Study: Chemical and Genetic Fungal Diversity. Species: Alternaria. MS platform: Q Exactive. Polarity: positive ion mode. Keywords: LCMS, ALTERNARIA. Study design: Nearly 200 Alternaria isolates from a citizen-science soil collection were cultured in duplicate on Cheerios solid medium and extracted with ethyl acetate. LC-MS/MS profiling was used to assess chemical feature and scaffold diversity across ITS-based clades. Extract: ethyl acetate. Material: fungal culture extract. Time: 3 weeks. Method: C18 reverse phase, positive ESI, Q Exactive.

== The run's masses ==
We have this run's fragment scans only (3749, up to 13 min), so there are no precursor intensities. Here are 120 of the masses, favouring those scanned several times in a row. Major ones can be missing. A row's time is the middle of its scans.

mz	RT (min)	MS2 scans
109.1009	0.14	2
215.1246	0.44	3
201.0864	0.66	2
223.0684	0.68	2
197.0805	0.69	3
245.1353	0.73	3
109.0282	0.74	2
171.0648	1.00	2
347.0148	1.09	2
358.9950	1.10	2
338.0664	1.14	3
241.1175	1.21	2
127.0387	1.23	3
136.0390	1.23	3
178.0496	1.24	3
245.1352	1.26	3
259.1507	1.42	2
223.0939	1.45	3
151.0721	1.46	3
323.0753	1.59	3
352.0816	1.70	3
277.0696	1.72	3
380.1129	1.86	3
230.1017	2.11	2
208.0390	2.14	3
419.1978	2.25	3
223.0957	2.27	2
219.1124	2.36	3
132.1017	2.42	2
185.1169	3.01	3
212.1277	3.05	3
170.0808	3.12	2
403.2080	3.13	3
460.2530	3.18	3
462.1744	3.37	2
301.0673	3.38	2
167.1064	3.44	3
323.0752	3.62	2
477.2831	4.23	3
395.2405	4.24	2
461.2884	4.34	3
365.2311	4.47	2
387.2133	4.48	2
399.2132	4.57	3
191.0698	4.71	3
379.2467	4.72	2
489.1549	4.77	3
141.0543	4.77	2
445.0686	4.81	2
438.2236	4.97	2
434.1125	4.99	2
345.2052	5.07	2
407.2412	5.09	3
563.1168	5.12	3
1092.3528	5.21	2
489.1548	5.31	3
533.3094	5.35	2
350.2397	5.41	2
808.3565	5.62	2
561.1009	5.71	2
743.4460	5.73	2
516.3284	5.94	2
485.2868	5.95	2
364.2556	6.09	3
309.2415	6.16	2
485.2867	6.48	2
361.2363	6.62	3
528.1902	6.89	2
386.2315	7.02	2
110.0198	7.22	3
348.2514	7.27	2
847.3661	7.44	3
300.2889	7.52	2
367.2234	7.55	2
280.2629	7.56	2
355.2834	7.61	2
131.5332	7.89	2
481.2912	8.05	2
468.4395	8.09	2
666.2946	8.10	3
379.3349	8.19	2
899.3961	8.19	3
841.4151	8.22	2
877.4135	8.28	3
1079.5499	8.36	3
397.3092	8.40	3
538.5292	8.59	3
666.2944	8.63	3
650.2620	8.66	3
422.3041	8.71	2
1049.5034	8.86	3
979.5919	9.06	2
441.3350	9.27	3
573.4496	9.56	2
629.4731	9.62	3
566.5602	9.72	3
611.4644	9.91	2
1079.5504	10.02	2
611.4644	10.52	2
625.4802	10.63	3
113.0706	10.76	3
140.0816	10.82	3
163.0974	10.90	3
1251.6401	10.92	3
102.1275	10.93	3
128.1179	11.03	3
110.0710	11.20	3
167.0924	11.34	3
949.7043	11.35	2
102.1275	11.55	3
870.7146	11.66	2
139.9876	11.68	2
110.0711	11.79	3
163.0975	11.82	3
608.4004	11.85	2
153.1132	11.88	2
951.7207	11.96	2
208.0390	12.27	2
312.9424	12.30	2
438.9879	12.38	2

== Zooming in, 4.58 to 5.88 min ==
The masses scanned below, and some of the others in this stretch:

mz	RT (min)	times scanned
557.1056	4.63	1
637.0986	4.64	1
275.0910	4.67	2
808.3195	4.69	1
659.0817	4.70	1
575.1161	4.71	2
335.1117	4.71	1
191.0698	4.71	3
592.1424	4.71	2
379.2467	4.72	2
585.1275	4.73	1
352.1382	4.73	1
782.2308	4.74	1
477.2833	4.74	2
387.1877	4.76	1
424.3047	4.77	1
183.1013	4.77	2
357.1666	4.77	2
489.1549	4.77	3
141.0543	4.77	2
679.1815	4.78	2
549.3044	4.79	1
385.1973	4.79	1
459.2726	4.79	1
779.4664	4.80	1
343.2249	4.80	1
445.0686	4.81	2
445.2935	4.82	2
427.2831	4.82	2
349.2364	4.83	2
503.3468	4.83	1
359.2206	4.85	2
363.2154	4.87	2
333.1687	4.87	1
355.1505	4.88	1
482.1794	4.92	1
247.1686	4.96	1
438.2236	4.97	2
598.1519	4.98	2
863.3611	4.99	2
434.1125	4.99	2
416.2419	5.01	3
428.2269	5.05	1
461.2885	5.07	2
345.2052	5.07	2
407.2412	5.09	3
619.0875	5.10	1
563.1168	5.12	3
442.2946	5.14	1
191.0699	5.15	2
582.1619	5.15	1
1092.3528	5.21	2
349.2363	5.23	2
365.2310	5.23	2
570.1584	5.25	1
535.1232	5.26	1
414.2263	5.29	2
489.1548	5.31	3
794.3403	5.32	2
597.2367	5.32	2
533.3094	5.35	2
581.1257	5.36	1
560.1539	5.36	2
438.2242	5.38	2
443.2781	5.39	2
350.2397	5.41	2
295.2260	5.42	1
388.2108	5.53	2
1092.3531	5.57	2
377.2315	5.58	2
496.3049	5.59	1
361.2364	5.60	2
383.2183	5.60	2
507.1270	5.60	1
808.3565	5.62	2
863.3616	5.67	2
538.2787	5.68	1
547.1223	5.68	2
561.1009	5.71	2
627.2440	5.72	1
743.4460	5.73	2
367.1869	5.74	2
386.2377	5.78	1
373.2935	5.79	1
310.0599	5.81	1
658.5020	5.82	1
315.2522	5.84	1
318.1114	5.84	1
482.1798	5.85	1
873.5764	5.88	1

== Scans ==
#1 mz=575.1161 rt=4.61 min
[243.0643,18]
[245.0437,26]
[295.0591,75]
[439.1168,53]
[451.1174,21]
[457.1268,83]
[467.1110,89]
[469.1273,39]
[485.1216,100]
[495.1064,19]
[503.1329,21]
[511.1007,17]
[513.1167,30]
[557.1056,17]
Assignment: C30H23O12+; most likely C30H22O12 as [M+H]+. No structure assigned.
Annotated peaks: 243.0643 C14H11O4+; 245.0437 C13H9O5+; 295.0591 C17H11O5+; 439.1168 C27H19O6+; 451.1174 C28H19O6+; 457.1268 C27H21O7+; 467.1110 C28H19O7+; 469.1273 C28H21O7+; 485.1216 C28H21O8+; 495.1064 C29H19O8+; 503.1329 C28H23O9+; 511.1007 C29H19O9+; 513.1167 C29H21O9+; 557.1056 C30H21O11+

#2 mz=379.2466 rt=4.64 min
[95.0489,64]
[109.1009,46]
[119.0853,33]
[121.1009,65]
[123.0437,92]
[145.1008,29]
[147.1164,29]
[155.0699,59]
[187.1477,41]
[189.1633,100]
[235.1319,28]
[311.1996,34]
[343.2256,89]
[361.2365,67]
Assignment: Composition C22H35O5+; not identified further. Class: Prenol lipids.
Annotated peaks: 95.0489 C6H7O+; 109.1009 C8H13+; 119.0853 C9H11+; 123.0437 C7H7O2+; 145.1008 C11H13+; 147.1164 C11H15+; 155.0699 C8H11O3+; 187.1477 C14H19+; 189.1633 C14H21+; 235.1319 C14H19O3+; 311.1996 C21H27O2+; 343.2256 C22H31O3+; 361.2365 C22H33O4+

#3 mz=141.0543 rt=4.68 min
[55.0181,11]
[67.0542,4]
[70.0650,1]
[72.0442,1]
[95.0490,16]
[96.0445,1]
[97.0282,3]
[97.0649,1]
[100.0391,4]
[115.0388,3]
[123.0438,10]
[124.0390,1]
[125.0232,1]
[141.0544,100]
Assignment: Composition C7H9O3+; not identified further.
Annotated peaks: 55.0181 C3H3O+; 67.0542 C5H7+; 95.0490 C6H7O+; 97.0282 C5H5O2+; 97.0649 C6H9O+; 115.0388 C5H7O3+; 123.0438 C7H7O2+; 125.0232 C6H5O3+; 141.0544 C7H9O3+ precursor

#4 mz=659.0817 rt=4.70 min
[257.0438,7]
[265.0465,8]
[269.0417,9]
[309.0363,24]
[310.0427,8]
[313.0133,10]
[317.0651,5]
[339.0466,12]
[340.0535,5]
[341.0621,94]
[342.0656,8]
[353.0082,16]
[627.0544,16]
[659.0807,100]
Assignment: Best ion formula, uncertain: C31H24NaO13S+. This ion alone may not settle the call.
Annotated peaks: 265.0465 C14H10NaO4+; 627.0544 C30H20NaO12S+; 659.0807 C31H24NaO13S+ precursor

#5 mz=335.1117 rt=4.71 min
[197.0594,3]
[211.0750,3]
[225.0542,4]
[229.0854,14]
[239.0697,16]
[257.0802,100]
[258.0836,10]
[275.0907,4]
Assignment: Composition C17H19O7+; not identified further.
Annotated peaks: 229.0854 C14H13O3+; 239.0697 C15H11O3+; 257.0802 C15H13O4+

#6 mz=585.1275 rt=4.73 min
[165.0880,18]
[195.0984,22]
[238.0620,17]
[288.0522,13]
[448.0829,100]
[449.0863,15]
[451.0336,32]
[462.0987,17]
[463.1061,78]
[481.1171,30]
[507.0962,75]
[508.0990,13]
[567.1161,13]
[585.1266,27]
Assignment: Level 4: C24H19F2N8O8+.
Annotated peaks: 165.0880 C6H9N6+; 507.0962 C22H13F2N8O5+; 567.1161 C24H17F2N8O7+; 585.1266 C24H19F2N8O8+ precursor

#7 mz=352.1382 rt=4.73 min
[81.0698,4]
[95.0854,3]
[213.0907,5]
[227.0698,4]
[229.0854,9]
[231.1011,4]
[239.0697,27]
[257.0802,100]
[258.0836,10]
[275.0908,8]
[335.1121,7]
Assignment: C17H22NO7+; most likely C17H18O7 as [M+NH4]+. No structure assigned.
Annotated peaks: 213.0907 C14H13O2+; 229.0854 C14H13O3+; 231.1011 C14H15O3+; 239.0697 C15H11O3+; 257.0802 C15H13O4+; 275.0908 C15H15O5+; 335.1121 C17H19O7+

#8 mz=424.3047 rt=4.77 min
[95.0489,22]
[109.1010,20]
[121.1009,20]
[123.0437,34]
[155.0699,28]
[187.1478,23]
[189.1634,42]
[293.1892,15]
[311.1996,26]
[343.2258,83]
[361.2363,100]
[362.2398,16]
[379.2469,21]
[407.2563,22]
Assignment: C24H42NO5+; most likely C24H38O5 as [M+NH4]+. No structure assigned. Class: Prenol lipids.
Annotated peaks: 95.0489 C6H7O+; 109.1010 C8H13+; 123.0437 C7H7O2+; 155.0699 C8H11O3+; 187.1478 C14H19+; 189.1634 C14H21+; 293.1892 C21H25O+; 311.1996 C21H27O2+; 343.2258 C22H31O3+; 361.2363 C22H33O4+; 379.2469 C22H35O5+

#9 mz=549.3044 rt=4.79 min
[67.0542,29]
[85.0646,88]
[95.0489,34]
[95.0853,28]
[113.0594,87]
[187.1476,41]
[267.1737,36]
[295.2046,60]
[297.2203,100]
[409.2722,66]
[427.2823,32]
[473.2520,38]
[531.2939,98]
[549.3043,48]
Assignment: Composition C30H45O9+; not identified further. Class: Steroids and steroid derivatives.
Annotated peaks: 67.0542 C5H7+; 85.0646 C5H9O+; 95.0489 C6H7O+; 95.0853 C7H11+; 113.0594 C6H9O2+; 187.1476 C14H19+; 267.1737 C19H23O+; 295.2046 C21H27O+; 297.2203 C21H29O+; 409.2722 C27H37O3+; 427.2823 C27H39O4+; 473.2520 C27H37O7+; 531.2939 C30H43O8+; 549.3043 C30H45O9+ precursor

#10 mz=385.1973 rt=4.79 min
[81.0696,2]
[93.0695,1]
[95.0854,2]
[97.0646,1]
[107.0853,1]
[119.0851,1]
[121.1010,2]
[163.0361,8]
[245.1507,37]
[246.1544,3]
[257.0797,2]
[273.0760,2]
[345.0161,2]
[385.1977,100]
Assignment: C21H30NaO5+; most likely C21H30O5 as [M+Na]+. No structure assigned.
Annotated peaks: 81.0696 C6H9+; 95.0854 C7H11+; 163.0361 C7H8NaO3+; 245.1507 C14H22NaO2+; 385.1977 C21H30NaO5+ precursor

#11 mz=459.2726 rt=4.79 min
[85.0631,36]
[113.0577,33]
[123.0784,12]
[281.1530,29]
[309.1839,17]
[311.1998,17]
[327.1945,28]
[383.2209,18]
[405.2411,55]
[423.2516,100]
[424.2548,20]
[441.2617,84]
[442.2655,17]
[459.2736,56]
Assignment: Composition C27H39O6+; not identified further.
Annotated peaks: 281.1530 C19H21O2+; 309.1839 C21H25O2+; 311.1998 C21H27O2+; 327.1945 C21H27O3+; 383.2209 C24H31O4+; 405.2411 C27H33O3+; 423.2516 C27H35O4+; 441.2617 C27H37O5+; 459.2736 C27H39O6+ precursor

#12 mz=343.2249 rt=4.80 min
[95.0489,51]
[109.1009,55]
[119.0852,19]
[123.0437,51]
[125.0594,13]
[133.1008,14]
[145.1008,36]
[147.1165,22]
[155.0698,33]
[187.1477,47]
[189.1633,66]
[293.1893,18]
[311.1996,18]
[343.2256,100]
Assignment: Composition C22H31O3+; not identified further. Possibly formed in the source.
Annotated peaks: 95.0489 C6H7O+; 109.1009 C8H13+; 119.0852 C9H11+; 123.0437 C7H7O2+; 125.0594 C7H9O2+; 133.1008 C10H13+; 145.1008 C11H13+; 147.1165 C11H15+; 155.0698 C8H11O3+; 187.1477 C14H19+; 189.1633 C14H21+; 293.1893 C21H25O+; 311.1996 C21H27O2+; 343.2256 C22H31O3+ precursor

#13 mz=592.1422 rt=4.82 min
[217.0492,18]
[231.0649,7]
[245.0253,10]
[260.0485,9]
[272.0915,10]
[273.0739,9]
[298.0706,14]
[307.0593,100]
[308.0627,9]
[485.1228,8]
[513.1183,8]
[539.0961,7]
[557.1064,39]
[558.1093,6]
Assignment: This mass peaks at the same time as that of scan 1, and together they fit one molecule, C30H22O12, as [M+H]+ there and [M+NH4]+ here. That would make the ion C30H26NO12+.
Annotated peaks: 217.0492 C12H9O4+; 231.0649 C13H11O4+; 272.0915 C15H14NO4+; 298.0706 C16H12NO5+; 307.0593 C18H11O5+; 485.1228 C28H21O8+; 513.1183 C29H21O9+; 539.0961 C30H19O10+; 557.1064 C30H21O11+

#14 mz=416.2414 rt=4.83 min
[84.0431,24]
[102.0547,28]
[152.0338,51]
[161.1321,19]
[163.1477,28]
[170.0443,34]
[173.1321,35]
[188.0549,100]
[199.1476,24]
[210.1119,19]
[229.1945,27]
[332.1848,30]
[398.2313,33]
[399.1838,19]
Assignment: C24H34NO5+; most likely C24H33NO5 as [M+H]+. No structure assigned.
Annotated peaks: 102.0547 C4H8NO2+; 152.0338 C7H6NO3+; 161.1321 C12H17+; 163.1477 C12H19+; 170.0443 C7H8NO4+; 173.1321 C13H17+; 188.0549 C7H10NO5+; 199.1476 C15H19+; 210.1119 C11H16NO3+; 229.1945 C17H25+; 332.1848 C19H26NO4+; 398.2313 C24H32NO4+

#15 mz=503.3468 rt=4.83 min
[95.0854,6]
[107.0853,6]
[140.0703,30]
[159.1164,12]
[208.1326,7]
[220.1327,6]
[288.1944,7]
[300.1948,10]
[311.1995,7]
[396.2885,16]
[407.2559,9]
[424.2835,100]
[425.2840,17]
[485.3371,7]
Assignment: Composition C29H47N2O5+; not identified further.
Annotated peaks: 95.0854 C7H11+; 107.0853 C8H11+; 140.0703 C7H10NO2+; 159.1164 C12H15+; 208.1326 C12H18NO2+; 220.1327 C13H18NO2+; 288.1944 C18H26NO2+; 300.1948 C19H26NO2+; 311.1995 C21H27O2+; 396.2885 C26H38NO2+; 407.2559 C27H35O3+; 424.2835 C27H38NO3+; 485.3371 C29H45N2O4+

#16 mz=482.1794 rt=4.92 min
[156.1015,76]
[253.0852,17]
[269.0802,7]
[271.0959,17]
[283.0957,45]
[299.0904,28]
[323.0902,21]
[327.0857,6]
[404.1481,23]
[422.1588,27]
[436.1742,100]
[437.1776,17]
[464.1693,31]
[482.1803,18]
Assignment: Composition C26H28NO8+; not identified further.
Annotated peaks: 156.1015 C8H14NO2+; 253.0852 C16H13O3+; 269.0802 C16H13O4+; 271.0959 C16H15O4+; 283.0957 C17H15O4+; 299.0904 C17H15O5+; 323.0902 C19H15O5+; 327.0857 C18H15O6+; 404.1481 C24H22NO5+; 422.1588 C24H24NO6+; 436.1742 C25H26NO6+; 464.1693 C26H26NO7+; 482.1803 C26H28NO8+ precursor

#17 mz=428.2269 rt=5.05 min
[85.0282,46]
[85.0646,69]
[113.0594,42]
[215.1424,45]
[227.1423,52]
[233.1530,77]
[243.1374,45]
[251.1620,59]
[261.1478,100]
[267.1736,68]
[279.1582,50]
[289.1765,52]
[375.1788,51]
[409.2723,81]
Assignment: Composition C21H34NO8+; not identified further.
Annotated peaks: 85.0282 C4H5O2+; 85.0646 C5H9O+; 113.0594 C6H9O2+; 215.1424 C15H19O+; 227.1423 C16H19O+; 233.1530 C15H21O2+; 261.1478 C16H21O3+; 267.1736 C19H23O+; 279.1582 C16H23O4+; 375.1788 C21H27O6+

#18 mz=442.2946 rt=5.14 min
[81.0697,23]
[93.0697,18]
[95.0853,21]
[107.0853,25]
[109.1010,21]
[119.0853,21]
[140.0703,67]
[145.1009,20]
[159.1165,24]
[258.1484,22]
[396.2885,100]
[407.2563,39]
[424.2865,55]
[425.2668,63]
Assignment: Composition C27H40NO4+; not identified further.
Annotated peaks: 81.0697 C6H9+; 93.0697 C7H9+; 95.0853 C7H11+; 107.0853 C8H11+; 109.1010 C8H13+; 119.0853 C9H11+; 140.0703 C7H10NO2+; 145.1009 C11H13+; 159.1165 C12H15+; 258.1484 C16H20NO2+; 396.2885 C26H38NO2+; 407.2563 C27H35O3+; 425.2668 C27H37O4+

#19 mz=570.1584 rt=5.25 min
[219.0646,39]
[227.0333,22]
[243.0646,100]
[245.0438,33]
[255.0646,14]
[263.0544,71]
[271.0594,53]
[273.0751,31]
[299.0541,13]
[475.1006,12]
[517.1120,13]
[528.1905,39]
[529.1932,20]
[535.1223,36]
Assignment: C28H28NO12+; most likely C28H24O12 as [M+NH4]+. No structure assigned.
Annotated peaks: 219.0646 C12H11O4+; 227.0333 C13H7O4+; 243.0646 C14H11O4+; 245.0438 C13H9O5+; 255.0646 C15H11O4+; 263.0544 C13H11O6+; 271.0594 C15H11O5+; 273.0751 C15H13O5+; 299.0541 C16H11O6+; 475.1006 C26H19O9+; 517.1120 C28H21O10+; 535.1223 C28H23O11+

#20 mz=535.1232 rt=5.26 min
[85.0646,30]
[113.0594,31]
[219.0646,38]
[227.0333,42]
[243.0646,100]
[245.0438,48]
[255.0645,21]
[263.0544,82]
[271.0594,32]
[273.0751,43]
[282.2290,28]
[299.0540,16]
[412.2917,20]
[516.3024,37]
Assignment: Appears at about the same time as scan 19, and together they fit one molecule, C28H24O12, as [M+NH4]+ there and [M+H-H2O]+ here. That would make the ion C28H23O11+.
Annotated peaks: 85.0646 C5H9O+; 113.0594 C6H9O2+; 219.0646 C12H11O4+; 227.0333 C13H7O4+; 243.0646 C14H11O4+; 245.0438 C13H9O5+; 255.0645 C15H11O4+; 263.0544 C13H11O6+; 271.0594 C15H11O5+; 273.0751 C15H13O5+; 299.0540 C16H11O6+

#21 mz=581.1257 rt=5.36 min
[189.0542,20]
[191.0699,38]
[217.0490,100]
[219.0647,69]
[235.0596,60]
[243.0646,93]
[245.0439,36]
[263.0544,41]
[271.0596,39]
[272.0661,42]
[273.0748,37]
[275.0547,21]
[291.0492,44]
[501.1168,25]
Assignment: Formula candidates: C29H25O13+, score 0.82. Under C29H25O13+: peaks explained: 501.1168 C28H21O9+, 291.0492 C14H11O7+, 275.0547 C14H11O6+, 273.0748 C15H13O5+, 271.0596 C15H11O5+, 263.0544 C13H11O6+, 245.0439 C13H9O5+, 243.0646 C14H11O4+, 235.0596 C12H11O5+, 219.0647 C12H11O4+, 217.0490 C12H9O4+, 191.0699 C11H11O3+, 189.0542 C11H9O3+.

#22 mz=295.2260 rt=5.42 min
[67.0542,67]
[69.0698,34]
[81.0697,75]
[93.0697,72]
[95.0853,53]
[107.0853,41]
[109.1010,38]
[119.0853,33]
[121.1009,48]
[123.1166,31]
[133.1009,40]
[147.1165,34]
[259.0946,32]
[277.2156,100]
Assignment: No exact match. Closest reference: FA 18:4 ([M+H]+ 277.2162), shifted by +18.0106 (+H2O). (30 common, 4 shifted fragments) Ion formula C18H31O3+. Most simply water added: a hydrated form, or a less dehydrated ion of the same compound, position undetermined. The scaffold is a hypothesis.
Annotated peaks: 67.0542 C5H7+; 69.0698 C5H9+; 81.0697 C6H9+; 93.0697 C7H9+; 95.0853 C7H11+; 107.0853 C8H11+; 109.1010 C8H13+; 119.0853 C9H11+; 123.1166 C9H15+; 133.1009 C10H13+; 147.1165 C11H15+; 277.2156 C18H29O2+

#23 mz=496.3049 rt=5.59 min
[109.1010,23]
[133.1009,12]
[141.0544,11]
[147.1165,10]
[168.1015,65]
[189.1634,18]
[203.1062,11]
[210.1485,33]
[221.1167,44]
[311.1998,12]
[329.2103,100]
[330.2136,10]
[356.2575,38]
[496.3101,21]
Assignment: Best ion formula, uncertain: C30H42NO5+.
Annotated peaks: 109.1010 C8H13+; 133.1009 C10H13+; 141.0544 C7H9O3+; 147.1165 C11H15+; 168.1015 C9H14NO2+; 189.1634 C14H21+; 203.1062 C13H15O2+; 210.1485 C12H20NO2+; 221.1167 C13H17O3+; 311.1998 C21H27O2+; 329.2103 C21H29O3+; 356.2575 C23H34NO2+; 496.3101 C30H42NO5+ precursor

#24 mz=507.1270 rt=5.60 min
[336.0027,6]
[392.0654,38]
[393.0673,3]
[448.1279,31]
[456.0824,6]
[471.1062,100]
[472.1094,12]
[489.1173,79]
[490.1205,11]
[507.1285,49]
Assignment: C27H23O10+; most likely C27H22O10 as [M+H]+. No structure assigned.
Annotated peaks: 471.1062 C27H19O8+; 489.1173 C27H21O9+; 507.1285 C27H23O10+ precursor
Candidates for C27H22O10 [M+H]+, with the chance of each: COc1c2c(c(O)c3c1C(O)Cc1cc(CC(C)O)c(C(=O)O)c(O)c1-3)C(=O)c1cccc(O)c1C2=O 0.35; other 0.65

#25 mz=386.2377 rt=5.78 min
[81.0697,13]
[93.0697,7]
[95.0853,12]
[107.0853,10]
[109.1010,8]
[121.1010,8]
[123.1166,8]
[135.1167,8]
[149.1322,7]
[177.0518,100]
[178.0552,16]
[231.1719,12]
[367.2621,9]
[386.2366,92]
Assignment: C22H34NaO4+; most likely C22H34O4 as [M+Na]+. No structure assigned. The selected precursor is its M+1 isotope peak.

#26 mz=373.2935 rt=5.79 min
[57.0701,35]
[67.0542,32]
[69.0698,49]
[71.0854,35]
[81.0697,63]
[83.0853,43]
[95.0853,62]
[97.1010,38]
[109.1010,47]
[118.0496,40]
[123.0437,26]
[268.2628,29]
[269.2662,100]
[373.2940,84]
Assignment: Composition C21H41O5+; not identified further.
Annotated peaks: 57.0701 C4H9+; 67.0542 C5H7+; 69.0698 C5H9+; 71.0854 C5H11+; 81.0697 C6H9+; 83.0853 C6H11+; 95.0853 C7H11+; 97.1010 C7H13+; 109.1010 C8H13+; 123.0437 C7H7O2+; 373.2940 C21H41O5+ precursor

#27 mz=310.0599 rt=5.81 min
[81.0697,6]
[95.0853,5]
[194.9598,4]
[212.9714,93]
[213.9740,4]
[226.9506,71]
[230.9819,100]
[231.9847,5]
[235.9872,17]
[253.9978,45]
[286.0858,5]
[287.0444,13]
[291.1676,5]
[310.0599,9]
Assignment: Reads as inorganic or metal-containing ion.

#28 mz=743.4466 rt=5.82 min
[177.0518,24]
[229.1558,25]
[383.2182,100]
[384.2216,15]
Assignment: Best ion formula, uncertain: C44H64NaO8+.
Annotated peaks: 177.0518 C8H10NaO3+; 229.1558 C14H22NaO+; 383.2182 C22H32NaO4+

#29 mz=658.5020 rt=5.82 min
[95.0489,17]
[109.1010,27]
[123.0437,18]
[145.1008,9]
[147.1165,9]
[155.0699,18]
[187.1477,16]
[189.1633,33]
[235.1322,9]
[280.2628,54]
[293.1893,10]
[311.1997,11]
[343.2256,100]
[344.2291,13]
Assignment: Formula candidates: C40H68NO6+, score 0.88. Under C40H68NO6+: assigned product ions: 343.2256 C22H31O3+, 311.1997 C21H27O2+, 293.1893 C21H25O+, 280.2628 C18H34NO+, 235.1322 C14H19O3+, 189.1633 C14H21+, 187.1477 C14H19+, 155.0699 C8H11O3+, 147.1165 C11H15+, 145.1008 C11H13+, 123.0437 C7H7O2+, 109.1010 C8H13+, 95.0489 C6H7O+.

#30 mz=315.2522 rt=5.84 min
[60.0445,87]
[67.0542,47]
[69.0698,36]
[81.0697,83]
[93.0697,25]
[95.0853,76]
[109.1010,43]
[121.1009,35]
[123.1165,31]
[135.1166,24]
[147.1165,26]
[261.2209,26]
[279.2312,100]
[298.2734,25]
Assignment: A weak lead: FA 18:1;O2, C18H34O4, [M+H]+.
Annotated peaks: 67.0542 C5H7+; 69.0698 C5H9+; 81.0697 C6H9+; 93.0697 C7H9+; 95.0853 C7H11+; 109.1010 C8H13+; 123.1165 C9H15+; 135.1166 C10H15+; 147.1165 C11H15+; 261.2209 C18H29O+; 279.2312 C18H31O2+

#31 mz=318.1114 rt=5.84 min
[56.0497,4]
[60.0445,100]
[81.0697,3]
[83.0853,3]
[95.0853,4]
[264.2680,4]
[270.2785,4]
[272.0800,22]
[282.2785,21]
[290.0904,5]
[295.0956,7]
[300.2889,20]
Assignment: Small ions: 60.0445 C2H6NO+. Formula candidates: C20H16NO3+, score 0.18.

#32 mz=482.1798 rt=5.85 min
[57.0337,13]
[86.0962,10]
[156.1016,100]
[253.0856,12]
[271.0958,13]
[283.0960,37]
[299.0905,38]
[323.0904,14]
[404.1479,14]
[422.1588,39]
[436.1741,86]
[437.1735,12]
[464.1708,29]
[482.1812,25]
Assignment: Composition C26H28NO8+; not identified further.
Annotated peaks: 57.0337 C3H5O+; 86.0962 C5H12N+; 156.1016 C8H14NO2+; 253.0856 C16H13O3+; 271.0958 C16H15O4+; 283.0960 C17H15O4+; 299.0905 C17H15O5+; 323.0904 C19H15O5+; 404.1479 C24H22NO5+; 422.1588 C24H24NO6+; 436.1741 C25H26NO6+; 464.1708 C26H26NO7+; 482.1812 C26H28NO8+ precursor

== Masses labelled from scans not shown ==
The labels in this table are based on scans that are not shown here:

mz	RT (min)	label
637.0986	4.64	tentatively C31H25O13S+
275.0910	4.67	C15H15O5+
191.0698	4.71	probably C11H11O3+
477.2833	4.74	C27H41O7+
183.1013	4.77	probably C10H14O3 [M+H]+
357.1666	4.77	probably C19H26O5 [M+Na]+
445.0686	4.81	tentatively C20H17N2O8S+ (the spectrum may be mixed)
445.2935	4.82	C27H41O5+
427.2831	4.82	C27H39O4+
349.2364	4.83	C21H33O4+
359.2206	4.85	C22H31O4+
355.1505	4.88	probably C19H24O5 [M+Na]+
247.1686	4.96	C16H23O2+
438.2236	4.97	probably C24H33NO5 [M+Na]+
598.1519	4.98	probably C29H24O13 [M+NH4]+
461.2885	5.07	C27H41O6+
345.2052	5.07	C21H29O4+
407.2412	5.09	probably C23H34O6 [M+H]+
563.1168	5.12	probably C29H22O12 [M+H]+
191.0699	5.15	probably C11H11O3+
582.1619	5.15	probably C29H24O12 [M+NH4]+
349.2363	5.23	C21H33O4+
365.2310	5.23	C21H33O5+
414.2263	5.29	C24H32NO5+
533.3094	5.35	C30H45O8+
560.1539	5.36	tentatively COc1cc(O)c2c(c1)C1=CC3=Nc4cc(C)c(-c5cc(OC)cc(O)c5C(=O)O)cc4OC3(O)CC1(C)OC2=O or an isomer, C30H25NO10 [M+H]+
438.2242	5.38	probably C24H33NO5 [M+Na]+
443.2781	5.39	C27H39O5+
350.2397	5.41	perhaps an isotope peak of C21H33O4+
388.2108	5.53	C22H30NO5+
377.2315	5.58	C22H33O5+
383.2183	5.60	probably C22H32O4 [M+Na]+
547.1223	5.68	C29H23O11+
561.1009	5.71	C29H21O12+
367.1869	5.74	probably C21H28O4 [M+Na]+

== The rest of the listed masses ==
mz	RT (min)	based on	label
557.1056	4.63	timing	probably [M+H-H2O]+ of the molecule that gives 575.1161 (C30H22O12)
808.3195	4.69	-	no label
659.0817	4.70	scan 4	tentatively C31H24NaO13S+
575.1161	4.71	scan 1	probably C30H22O12 [M+H]+
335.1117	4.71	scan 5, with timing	probably [M+H]+ of the molecule that gives 352.1382 (C17H18O7)
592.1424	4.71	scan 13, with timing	probably [M+NH4]+ of the molecule that gives 575.1161 (C30H22O12)
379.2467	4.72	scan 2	C22H35O5+
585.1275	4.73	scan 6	C24H19F2N8O8+
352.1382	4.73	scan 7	probably C17H18O7 [M+NH4]+
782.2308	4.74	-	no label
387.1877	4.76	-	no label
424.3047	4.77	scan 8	probably C24H38O5 [M+NH4]+
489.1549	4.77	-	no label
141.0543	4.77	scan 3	C7H9O3+
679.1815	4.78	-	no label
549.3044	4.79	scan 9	C30H45O9+
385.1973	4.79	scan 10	probably C21H30O5 [M+Na]+
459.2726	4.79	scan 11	C27H39O6+
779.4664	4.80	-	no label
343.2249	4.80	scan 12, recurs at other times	C22H31O3+ (perhaps background, or a peak's tail)
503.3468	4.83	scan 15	C29H47N2O5+
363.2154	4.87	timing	probably [M+H]+ of the molecule that gives 385.1973 (C21H30O5)
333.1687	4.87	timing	probably [M+H]+ of the molecule that gives 355.1505 (C19H24O5)
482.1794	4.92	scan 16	C26H28NO8+
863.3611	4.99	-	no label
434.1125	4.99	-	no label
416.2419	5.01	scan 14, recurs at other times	probably C24H33NO5 [M+H]+ (perhaps background, or a peak's tail)
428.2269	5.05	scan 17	C21H34NO8+
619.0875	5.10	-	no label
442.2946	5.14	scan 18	C27H40NO4+
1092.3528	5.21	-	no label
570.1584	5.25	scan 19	probably C28H24O12 [M+NH4]+
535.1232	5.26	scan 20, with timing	probably [M+H-H2O]+ of the molecule that gives 570.1584 (C28H24O12)
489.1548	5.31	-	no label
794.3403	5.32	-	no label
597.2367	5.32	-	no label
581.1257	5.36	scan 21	no label
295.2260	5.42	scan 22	C18H31O3+
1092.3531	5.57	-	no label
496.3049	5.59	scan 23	tentatively C30H42NO5+
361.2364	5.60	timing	probably [M+H]+ of the molecule that gives 383.2183 (C22H32O4)
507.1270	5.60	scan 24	probably C27H22O10 [M+H]+
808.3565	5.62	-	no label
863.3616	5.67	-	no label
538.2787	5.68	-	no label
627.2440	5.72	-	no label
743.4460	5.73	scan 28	tentatively C44H64NaO8+
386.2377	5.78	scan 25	perhaps an isotope peak of C22H34NaO4+
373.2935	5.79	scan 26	C21H41O5+
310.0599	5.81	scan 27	probably an inorganic or metal-containing ion
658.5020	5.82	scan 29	no label
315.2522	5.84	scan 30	tentatively FA 18:1;O2, C18H34O4 [M+H]+
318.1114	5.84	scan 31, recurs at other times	no label (perhaps background, or a peak's tail)
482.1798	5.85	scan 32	C26H28NO8+
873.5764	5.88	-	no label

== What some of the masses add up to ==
- At 4.71 min, 3 masses probably come from one molecule, C30H22O12: 575.1161 [M+H]+, 592.1424 [M+NH4]+ and 557.1056 [M+H-H2O]+.
- At 4.73 min, 2 masses probably come from one molecule, C17H18O7: 352.1382 [M+NH4]+ and 335.1117 [M+H]+.
- At 4.79 min, 2 masses probably come from one molecule, C21H30O5: 385.1973 [M+Na]+ and 363.2154 [M+H]+.
- At 4.88 min, 2 masses probably come from one molecule, C19H24O5: 355.1505 [M+Na]+ and 333.1687 [M+H]+.
- At 5.25 min, 2 masses probably come from one molecule, C28H24O12: 570.1584 [M+NH4]+ and 535.1232 [M+H-H2O]+.
- At 5.60 min, 2 masses probably come from one molecule, C22H32O4: 383.2183 [M+Na]+ and 361.2364 [M+H]+.